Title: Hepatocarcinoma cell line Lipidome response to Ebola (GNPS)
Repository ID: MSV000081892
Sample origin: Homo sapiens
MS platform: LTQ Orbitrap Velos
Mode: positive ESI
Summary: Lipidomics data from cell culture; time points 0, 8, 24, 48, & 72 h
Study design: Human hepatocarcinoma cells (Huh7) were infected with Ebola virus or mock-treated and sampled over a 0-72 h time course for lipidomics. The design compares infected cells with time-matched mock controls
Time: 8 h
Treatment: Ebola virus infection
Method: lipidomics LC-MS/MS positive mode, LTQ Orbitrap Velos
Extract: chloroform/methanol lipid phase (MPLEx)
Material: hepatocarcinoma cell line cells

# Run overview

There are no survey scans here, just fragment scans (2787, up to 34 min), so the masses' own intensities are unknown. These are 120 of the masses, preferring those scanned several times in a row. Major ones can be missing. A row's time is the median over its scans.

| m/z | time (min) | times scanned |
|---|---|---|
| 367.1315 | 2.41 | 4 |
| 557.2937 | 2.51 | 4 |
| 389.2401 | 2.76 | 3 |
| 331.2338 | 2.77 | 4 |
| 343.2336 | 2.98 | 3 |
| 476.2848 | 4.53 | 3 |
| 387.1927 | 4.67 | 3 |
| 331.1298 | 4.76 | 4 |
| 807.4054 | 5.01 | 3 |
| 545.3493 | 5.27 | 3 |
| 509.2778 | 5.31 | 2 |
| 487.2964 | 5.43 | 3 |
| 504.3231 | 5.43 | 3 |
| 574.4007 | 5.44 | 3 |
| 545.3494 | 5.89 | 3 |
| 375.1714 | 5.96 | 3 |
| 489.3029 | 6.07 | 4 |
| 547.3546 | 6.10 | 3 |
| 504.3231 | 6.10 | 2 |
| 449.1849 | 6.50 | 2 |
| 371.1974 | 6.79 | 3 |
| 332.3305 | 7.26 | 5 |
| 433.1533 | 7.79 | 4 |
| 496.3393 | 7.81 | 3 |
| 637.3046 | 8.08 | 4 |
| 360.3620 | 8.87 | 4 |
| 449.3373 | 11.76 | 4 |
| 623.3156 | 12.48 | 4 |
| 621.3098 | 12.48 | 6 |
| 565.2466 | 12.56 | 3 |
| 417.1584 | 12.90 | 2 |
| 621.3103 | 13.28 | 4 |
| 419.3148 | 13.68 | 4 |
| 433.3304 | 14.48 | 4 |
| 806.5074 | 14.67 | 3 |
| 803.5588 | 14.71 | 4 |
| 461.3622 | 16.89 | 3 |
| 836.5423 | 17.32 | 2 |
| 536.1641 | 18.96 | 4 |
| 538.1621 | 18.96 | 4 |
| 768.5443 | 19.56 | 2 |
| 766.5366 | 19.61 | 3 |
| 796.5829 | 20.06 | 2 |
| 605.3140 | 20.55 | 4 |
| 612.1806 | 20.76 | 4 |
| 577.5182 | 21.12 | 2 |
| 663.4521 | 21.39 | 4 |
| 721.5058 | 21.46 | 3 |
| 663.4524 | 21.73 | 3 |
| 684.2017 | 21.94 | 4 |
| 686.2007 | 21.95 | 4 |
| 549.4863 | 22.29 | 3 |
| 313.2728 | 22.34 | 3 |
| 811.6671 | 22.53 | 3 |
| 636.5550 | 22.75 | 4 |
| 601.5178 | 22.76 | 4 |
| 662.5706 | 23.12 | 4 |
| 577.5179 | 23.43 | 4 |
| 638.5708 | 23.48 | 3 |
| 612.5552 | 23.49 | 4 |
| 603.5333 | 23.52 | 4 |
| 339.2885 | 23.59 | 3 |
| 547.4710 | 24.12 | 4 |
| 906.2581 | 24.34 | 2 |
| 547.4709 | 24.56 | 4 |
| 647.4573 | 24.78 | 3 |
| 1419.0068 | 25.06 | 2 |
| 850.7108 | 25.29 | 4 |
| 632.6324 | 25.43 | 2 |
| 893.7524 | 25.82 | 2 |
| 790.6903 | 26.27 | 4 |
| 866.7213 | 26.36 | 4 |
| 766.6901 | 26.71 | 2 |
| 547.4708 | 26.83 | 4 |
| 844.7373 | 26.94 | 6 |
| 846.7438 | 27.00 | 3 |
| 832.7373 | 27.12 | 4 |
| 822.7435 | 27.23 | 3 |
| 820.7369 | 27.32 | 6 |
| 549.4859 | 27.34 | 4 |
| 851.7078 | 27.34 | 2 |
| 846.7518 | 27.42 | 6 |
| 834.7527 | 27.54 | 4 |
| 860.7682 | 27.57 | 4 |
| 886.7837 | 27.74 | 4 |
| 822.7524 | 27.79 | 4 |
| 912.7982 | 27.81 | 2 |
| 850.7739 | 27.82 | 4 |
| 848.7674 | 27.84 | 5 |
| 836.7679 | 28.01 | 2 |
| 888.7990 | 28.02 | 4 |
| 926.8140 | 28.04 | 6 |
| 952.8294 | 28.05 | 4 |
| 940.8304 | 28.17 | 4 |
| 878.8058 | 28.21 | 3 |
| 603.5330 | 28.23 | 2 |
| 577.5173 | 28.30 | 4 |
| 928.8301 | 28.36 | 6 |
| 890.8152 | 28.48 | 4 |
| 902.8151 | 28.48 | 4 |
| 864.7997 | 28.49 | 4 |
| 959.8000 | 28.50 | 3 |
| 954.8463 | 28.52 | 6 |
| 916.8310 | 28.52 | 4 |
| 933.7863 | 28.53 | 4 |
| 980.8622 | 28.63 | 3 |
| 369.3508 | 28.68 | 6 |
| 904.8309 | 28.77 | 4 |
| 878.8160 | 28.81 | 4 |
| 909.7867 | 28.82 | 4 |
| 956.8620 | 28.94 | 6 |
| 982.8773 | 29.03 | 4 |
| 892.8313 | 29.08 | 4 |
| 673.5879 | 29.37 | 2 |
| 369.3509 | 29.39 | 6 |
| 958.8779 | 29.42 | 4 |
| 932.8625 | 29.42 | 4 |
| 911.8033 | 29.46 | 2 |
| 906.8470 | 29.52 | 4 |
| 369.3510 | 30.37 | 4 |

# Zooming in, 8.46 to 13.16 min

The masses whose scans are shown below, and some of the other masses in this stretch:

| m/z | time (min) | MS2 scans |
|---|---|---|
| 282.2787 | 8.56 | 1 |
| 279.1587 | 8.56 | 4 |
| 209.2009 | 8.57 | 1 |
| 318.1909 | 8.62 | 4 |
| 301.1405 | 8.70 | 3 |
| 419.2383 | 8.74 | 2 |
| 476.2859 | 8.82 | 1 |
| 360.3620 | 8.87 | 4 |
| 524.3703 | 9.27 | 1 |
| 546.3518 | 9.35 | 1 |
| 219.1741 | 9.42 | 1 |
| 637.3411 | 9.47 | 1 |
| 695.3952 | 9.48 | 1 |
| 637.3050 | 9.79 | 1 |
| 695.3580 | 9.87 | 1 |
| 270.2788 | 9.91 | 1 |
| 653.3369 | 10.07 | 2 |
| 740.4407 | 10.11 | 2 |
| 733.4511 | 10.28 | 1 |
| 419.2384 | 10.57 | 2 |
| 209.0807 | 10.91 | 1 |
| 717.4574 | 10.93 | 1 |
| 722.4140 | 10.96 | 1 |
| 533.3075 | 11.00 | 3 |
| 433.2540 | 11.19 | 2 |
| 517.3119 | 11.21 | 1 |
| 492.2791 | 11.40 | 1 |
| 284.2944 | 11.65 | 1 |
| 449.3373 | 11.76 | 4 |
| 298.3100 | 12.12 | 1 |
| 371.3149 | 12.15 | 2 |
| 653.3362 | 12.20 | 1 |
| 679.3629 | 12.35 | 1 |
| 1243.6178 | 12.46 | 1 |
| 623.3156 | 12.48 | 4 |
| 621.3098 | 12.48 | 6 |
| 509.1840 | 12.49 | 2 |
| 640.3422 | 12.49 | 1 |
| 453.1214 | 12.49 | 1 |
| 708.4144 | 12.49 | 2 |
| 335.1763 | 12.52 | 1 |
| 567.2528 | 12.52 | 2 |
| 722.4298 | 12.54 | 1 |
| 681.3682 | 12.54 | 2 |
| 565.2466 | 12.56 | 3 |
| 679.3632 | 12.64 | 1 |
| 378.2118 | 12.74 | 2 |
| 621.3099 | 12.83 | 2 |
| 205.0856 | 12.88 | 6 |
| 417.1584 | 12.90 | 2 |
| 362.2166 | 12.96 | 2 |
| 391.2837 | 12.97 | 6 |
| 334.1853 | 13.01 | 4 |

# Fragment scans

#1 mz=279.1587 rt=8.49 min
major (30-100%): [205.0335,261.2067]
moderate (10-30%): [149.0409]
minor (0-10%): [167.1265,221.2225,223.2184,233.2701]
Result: The ion is C16H23O4+. This scan alone may not settle the call. Some main peaks are unassigned, so the spectrum may be mixed.

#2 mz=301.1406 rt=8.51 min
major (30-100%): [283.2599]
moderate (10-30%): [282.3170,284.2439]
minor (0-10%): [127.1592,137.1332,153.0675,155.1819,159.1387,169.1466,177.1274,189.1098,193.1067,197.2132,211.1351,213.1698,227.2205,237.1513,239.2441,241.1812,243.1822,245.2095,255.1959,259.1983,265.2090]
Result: The ion is C16H22NaO4+. Another ion of the same compound would help confirm this. Some main peaks are unassigned, so the spectrum may be mixed.

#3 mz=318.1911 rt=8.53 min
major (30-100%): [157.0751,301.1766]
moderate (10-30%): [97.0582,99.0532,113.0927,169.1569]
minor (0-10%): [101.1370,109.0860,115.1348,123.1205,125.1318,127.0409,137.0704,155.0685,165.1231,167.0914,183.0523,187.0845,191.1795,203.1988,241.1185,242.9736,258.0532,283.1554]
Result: The ion is C15H28NO6+. This scan alone may not settle the call. Some main peaks are unassigned, so the spectrum may be mixed.

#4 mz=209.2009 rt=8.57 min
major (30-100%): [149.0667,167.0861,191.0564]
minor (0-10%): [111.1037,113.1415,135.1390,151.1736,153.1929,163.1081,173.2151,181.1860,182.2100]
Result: No confident match or formula.

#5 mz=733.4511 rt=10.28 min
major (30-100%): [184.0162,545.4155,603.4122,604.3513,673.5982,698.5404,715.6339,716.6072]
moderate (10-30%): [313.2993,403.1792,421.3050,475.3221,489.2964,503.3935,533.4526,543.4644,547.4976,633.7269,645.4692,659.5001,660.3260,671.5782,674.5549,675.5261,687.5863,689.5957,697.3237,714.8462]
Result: Best ion formula, uncertain: C41H65O11+. Some main peaks are unassigned, so the spectrum may be mixed.

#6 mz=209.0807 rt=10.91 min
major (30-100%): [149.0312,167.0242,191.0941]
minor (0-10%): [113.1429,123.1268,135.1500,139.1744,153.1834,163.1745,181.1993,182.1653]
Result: Best ion formula, uncertain: C11H13O4+. This scan alone may not settle the call. Some main peaks are unassigned, so the spectrum may be mixed.

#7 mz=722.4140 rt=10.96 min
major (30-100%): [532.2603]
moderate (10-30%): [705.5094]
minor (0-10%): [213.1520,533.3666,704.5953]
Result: Best ion formula, uncertain: C42H57N3NaO6+. This scan alone may not settle the call. Confidence 0.63.
Peak assignments:
- 532.2603 = C34H37NaO4+•

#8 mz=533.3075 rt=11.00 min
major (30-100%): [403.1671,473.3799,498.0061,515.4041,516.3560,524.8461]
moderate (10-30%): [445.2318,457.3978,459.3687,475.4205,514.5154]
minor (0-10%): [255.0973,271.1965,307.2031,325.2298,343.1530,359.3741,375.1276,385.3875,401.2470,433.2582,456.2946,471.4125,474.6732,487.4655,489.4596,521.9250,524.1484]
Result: Best ion formula, uncertain: C30H45O8+. This scan alone may not settle the call. Some main peaks are unassigned, so the spectrum may be mixed.

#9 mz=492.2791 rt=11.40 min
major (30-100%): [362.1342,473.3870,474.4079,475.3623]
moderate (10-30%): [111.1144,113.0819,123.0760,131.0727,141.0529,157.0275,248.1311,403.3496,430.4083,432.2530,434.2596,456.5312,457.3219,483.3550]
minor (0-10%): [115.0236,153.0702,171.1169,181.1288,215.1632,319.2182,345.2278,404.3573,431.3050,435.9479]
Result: By mass alone: 171.1169 C13H15+, 113.0819 C4H9N4+.

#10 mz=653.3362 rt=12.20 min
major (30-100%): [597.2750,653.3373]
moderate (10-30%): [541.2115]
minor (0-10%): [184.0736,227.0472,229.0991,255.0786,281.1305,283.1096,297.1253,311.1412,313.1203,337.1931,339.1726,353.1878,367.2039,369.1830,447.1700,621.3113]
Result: Neutral losses: C4H8 to 597.2750. Candidate ion formulas, none certain: C34H55O8P2+ 0.38.

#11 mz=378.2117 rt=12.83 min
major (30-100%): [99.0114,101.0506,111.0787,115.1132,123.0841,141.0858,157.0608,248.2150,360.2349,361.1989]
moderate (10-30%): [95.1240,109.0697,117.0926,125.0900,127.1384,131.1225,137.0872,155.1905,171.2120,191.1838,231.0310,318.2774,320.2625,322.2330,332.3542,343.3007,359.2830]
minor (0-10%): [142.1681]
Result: By mass alone: 157.0608 C6H9N2O3+.

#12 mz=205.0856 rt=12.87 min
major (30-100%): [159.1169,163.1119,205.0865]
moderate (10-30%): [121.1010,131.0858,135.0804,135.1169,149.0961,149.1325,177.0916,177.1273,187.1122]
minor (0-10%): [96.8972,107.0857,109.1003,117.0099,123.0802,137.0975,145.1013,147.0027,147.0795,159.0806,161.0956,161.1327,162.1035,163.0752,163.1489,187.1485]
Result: Best ion formula, uncertain: C12H13O3+. This scan alone may not settle the call.

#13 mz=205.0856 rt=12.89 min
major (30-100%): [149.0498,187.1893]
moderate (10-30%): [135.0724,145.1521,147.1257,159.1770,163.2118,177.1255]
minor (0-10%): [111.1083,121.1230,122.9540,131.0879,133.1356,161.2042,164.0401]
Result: Best ion formula, uncertain: C12H13O3+. This scan alone may not settle the call. Some main peaks are unassigned, so the spectrum may be mixed.

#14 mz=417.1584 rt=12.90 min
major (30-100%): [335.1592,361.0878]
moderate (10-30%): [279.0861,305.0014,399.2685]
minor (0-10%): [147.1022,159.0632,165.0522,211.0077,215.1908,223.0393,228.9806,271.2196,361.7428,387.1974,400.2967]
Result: Best ion formula, uncertain: C19H31O6P2+. This scan alone may not settle the call. Some main peaks are unassigned, so the spectrum may be mixed.

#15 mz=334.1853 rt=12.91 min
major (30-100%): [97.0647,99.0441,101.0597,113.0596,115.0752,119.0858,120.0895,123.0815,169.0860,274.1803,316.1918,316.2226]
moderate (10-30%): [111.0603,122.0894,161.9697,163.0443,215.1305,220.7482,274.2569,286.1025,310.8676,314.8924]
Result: The ion is C15H28NO7+. This scan alone may not settle the call. Confidence 0.95.
Peak assignments:
- 97.0647 = C6H9O+
- 99.0441 = C5H7O2+
- 101.0597 = C5H9O2+
- 113.0596 = C6H9O2+
- 115.0752 = C6H11O2+
- 119.0858 = C9H11+
- 123.0815 = C8H11O+
- 169.0860 = C9H13O3+
- 215.1305 = C14H17NO+•

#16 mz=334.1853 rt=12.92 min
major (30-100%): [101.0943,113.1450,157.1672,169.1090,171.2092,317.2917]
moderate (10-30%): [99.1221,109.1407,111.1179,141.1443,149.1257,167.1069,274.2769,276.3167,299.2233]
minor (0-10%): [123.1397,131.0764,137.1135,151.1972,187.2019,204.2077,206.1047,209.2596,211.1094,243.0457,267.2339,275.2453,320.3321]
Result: The ion is C15H28NO7+. This scan alone may not settle the call. Some main peaks are unassigned, so the spectrum may be mixed.

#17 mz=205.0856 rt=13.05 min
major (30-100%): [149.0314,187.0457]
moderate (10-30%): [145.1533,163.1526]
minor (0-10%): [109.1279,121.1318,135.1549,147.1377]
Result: Best ion formula, uncertain: C12H13O3+. This scan alone may not settle the call. Some main peaks are unassigned, so the spectrum may be mixed.

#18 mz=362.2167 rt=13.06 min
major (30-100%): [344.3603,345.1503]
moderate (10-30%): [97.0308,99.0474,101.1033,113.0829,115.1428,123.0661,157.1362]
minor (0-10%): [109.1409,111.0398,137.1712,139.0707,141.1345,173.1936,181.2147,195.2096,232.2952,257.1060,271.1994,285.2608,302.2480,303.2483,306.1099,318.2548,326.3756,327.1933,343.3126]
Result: The ion is C17H32NO7+. This scan alone may not settle the call. Some main peaks are unassigned, so the spectrum may be mixed.

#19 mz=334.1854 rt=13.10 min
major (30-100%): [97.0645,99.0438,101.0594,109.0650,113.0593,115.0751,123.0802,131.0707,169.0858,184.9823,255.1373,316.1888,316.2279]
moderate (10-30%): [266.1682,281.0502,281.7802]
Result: Ion C15H28NO7+, likely [M+NH4]+ of C15H24O7; structure open. This scan alone may not settle the call. Confidence 0.72.
Peak assignments:
- 97.0645 = C6H9O+
- 99.0438 = C5H7O2+
- 101.0594 = C5H9O2+
- 109.0650 = C7H9O+
- 113.0593 = C6H9O2+
- 115.0751 = C6H11O2+
- 123.0802 = C8H11O+
- 131.0707 = C6H11O3+
- 169.0858 = C9H13O3+

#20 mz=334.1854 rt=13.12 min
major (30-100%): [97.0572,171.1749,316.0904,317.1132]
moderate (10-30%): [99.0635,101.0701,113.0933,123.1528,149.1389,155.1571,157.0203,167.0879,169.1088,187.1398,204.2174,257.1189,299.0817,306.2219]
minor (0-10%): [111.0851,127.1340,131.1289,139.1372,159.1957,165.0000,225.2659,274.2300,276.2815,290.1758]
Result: The ion is C15H28NO7+. This scan alone may not settle the call. Some main peaks are unassigned, so the spectrum may be mixed.

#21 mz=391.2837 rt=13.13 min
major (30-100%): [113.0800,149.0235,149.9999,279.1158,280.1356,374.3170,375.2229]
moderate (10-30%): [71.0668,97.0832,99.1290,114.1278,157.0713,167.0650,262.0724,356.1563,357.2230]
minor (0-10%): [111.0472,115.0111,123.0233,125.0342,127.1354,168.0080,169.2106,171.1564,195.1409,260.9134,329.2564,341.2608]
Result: Best ion formula, uncertain: C24H39O4+. Some main peaks are unassigned, so the spectrum may be mixed.

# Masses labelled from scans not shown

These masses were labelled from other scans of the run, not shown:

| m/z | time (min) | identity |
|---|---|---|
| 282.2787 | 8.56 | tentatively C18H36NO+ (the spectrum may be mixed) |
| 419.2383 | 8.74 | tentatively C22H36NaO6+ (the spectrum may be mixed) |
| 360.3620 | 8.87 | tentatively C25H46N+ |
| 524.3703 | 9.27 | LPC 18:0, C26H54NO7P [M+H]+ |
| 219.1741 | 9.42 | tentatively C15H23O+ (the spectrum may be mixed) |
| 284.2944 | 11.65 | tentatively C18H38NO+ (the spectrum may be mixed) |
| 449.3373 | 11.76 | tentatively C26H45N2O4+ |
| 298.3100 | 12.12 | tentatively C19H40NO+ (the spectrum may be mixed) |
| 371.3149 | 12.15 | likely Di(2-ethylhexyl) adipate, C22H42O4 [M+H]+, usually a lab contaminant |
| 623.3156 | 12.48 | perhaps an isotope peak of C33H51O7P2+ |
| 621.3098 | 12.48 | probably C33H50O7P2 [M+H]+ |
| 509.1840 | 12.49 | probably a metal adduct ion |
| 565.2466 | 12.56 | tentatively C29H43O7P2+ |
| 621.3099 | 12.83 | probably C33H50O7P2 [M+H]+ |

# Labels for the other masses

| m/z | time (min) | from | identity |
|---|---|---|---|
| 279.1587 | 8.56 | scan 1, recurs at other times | probably C16H23O4+ (the spectrum may be mixed) (perhaps background, or a peak's tail) |
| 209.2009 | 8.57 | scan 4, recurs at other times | no label (perhaps background, or a peak's tail) |
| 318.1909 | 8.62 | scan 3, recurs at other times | probably C15H28NO6+ (the spectrum may be mixed) (perhaps background, or a peak's tail) |
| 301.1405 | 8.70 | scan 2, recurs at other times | probably C16H22NaO4+ (the spectrum may be mixed) (perhaps background, or a peak's tail) |
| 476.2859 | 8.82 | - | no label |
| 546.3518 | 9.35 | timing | probably [M+Na]+ of the molecule that gives 524.3703 (LPC 18:0) |
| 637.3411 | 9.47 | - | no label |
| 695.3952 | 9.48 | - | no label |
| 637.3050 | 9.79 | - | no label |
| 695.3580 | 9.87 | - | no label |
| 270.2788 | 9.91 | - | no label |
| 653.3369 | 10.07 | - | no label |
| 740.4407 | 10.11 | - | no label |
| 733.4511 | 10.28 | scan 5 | tentatively C41H65O11+ (the spectrum may be mixed) |
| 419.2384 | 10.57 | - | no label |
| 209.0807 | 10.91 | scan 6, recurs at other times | tentatively C11H13O4+ (the spectrum may be mixed) (perhaps background, or a peak's tail) |
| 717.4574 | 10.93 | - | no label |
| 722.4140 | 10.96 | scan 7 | tentatively C42H57N3NaO6+ |
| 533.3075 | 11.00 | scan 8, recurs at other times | tentatively C30H45O8+ (the spectrum may be mixed) (perhaps background, or a peak's tail) |
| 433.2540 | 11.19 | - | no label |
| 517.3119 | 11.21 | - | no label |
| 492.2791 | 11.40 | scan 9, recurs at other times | no label (perhaps background, or a peak's tail) |
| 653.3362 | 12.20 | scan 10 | no label |
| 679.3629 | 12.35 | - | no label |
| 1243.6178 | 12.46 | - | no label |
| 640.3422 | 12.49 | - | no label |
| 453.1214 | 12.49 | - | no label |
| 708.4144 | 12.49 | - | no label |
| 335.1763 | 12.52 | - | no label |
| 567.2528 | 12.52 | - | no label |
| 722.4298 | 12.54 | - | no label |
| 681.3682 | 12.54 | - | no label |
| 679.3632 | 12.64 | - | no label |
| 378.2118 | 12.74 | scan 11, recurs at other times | no label (perhaps background, or a peak's tail) |
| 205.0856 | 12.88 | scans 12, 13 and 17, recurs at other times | tentatively C12H13O3+ (perhaps background, or a peak's tail) |
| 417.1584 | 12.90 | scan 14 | tentatively C19H31O6P2+ (the spectrum may be mixed) |
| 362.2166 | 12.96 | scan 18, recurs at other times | probably C17H32NO7+ (the spectrum may be mixed) (perhaps background, or a peak's tail) |
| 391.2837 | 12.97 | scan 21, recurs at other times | tentatively C24H39O4+ (the spectrum may be mixed) (perhaps background, or a peak's tail) |
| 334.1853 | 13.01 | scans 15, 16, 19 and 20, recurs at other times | probably C15H24O7 [M+NH4]+ (perhaps background, or a peak's tail) |

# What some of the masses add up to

- At 9.27 min, 2 masses probably come from one molecule, LPC 18:0 (C26H54NO7P): 524.3703 [M+H]+ and 546.3518 [M+Na]+.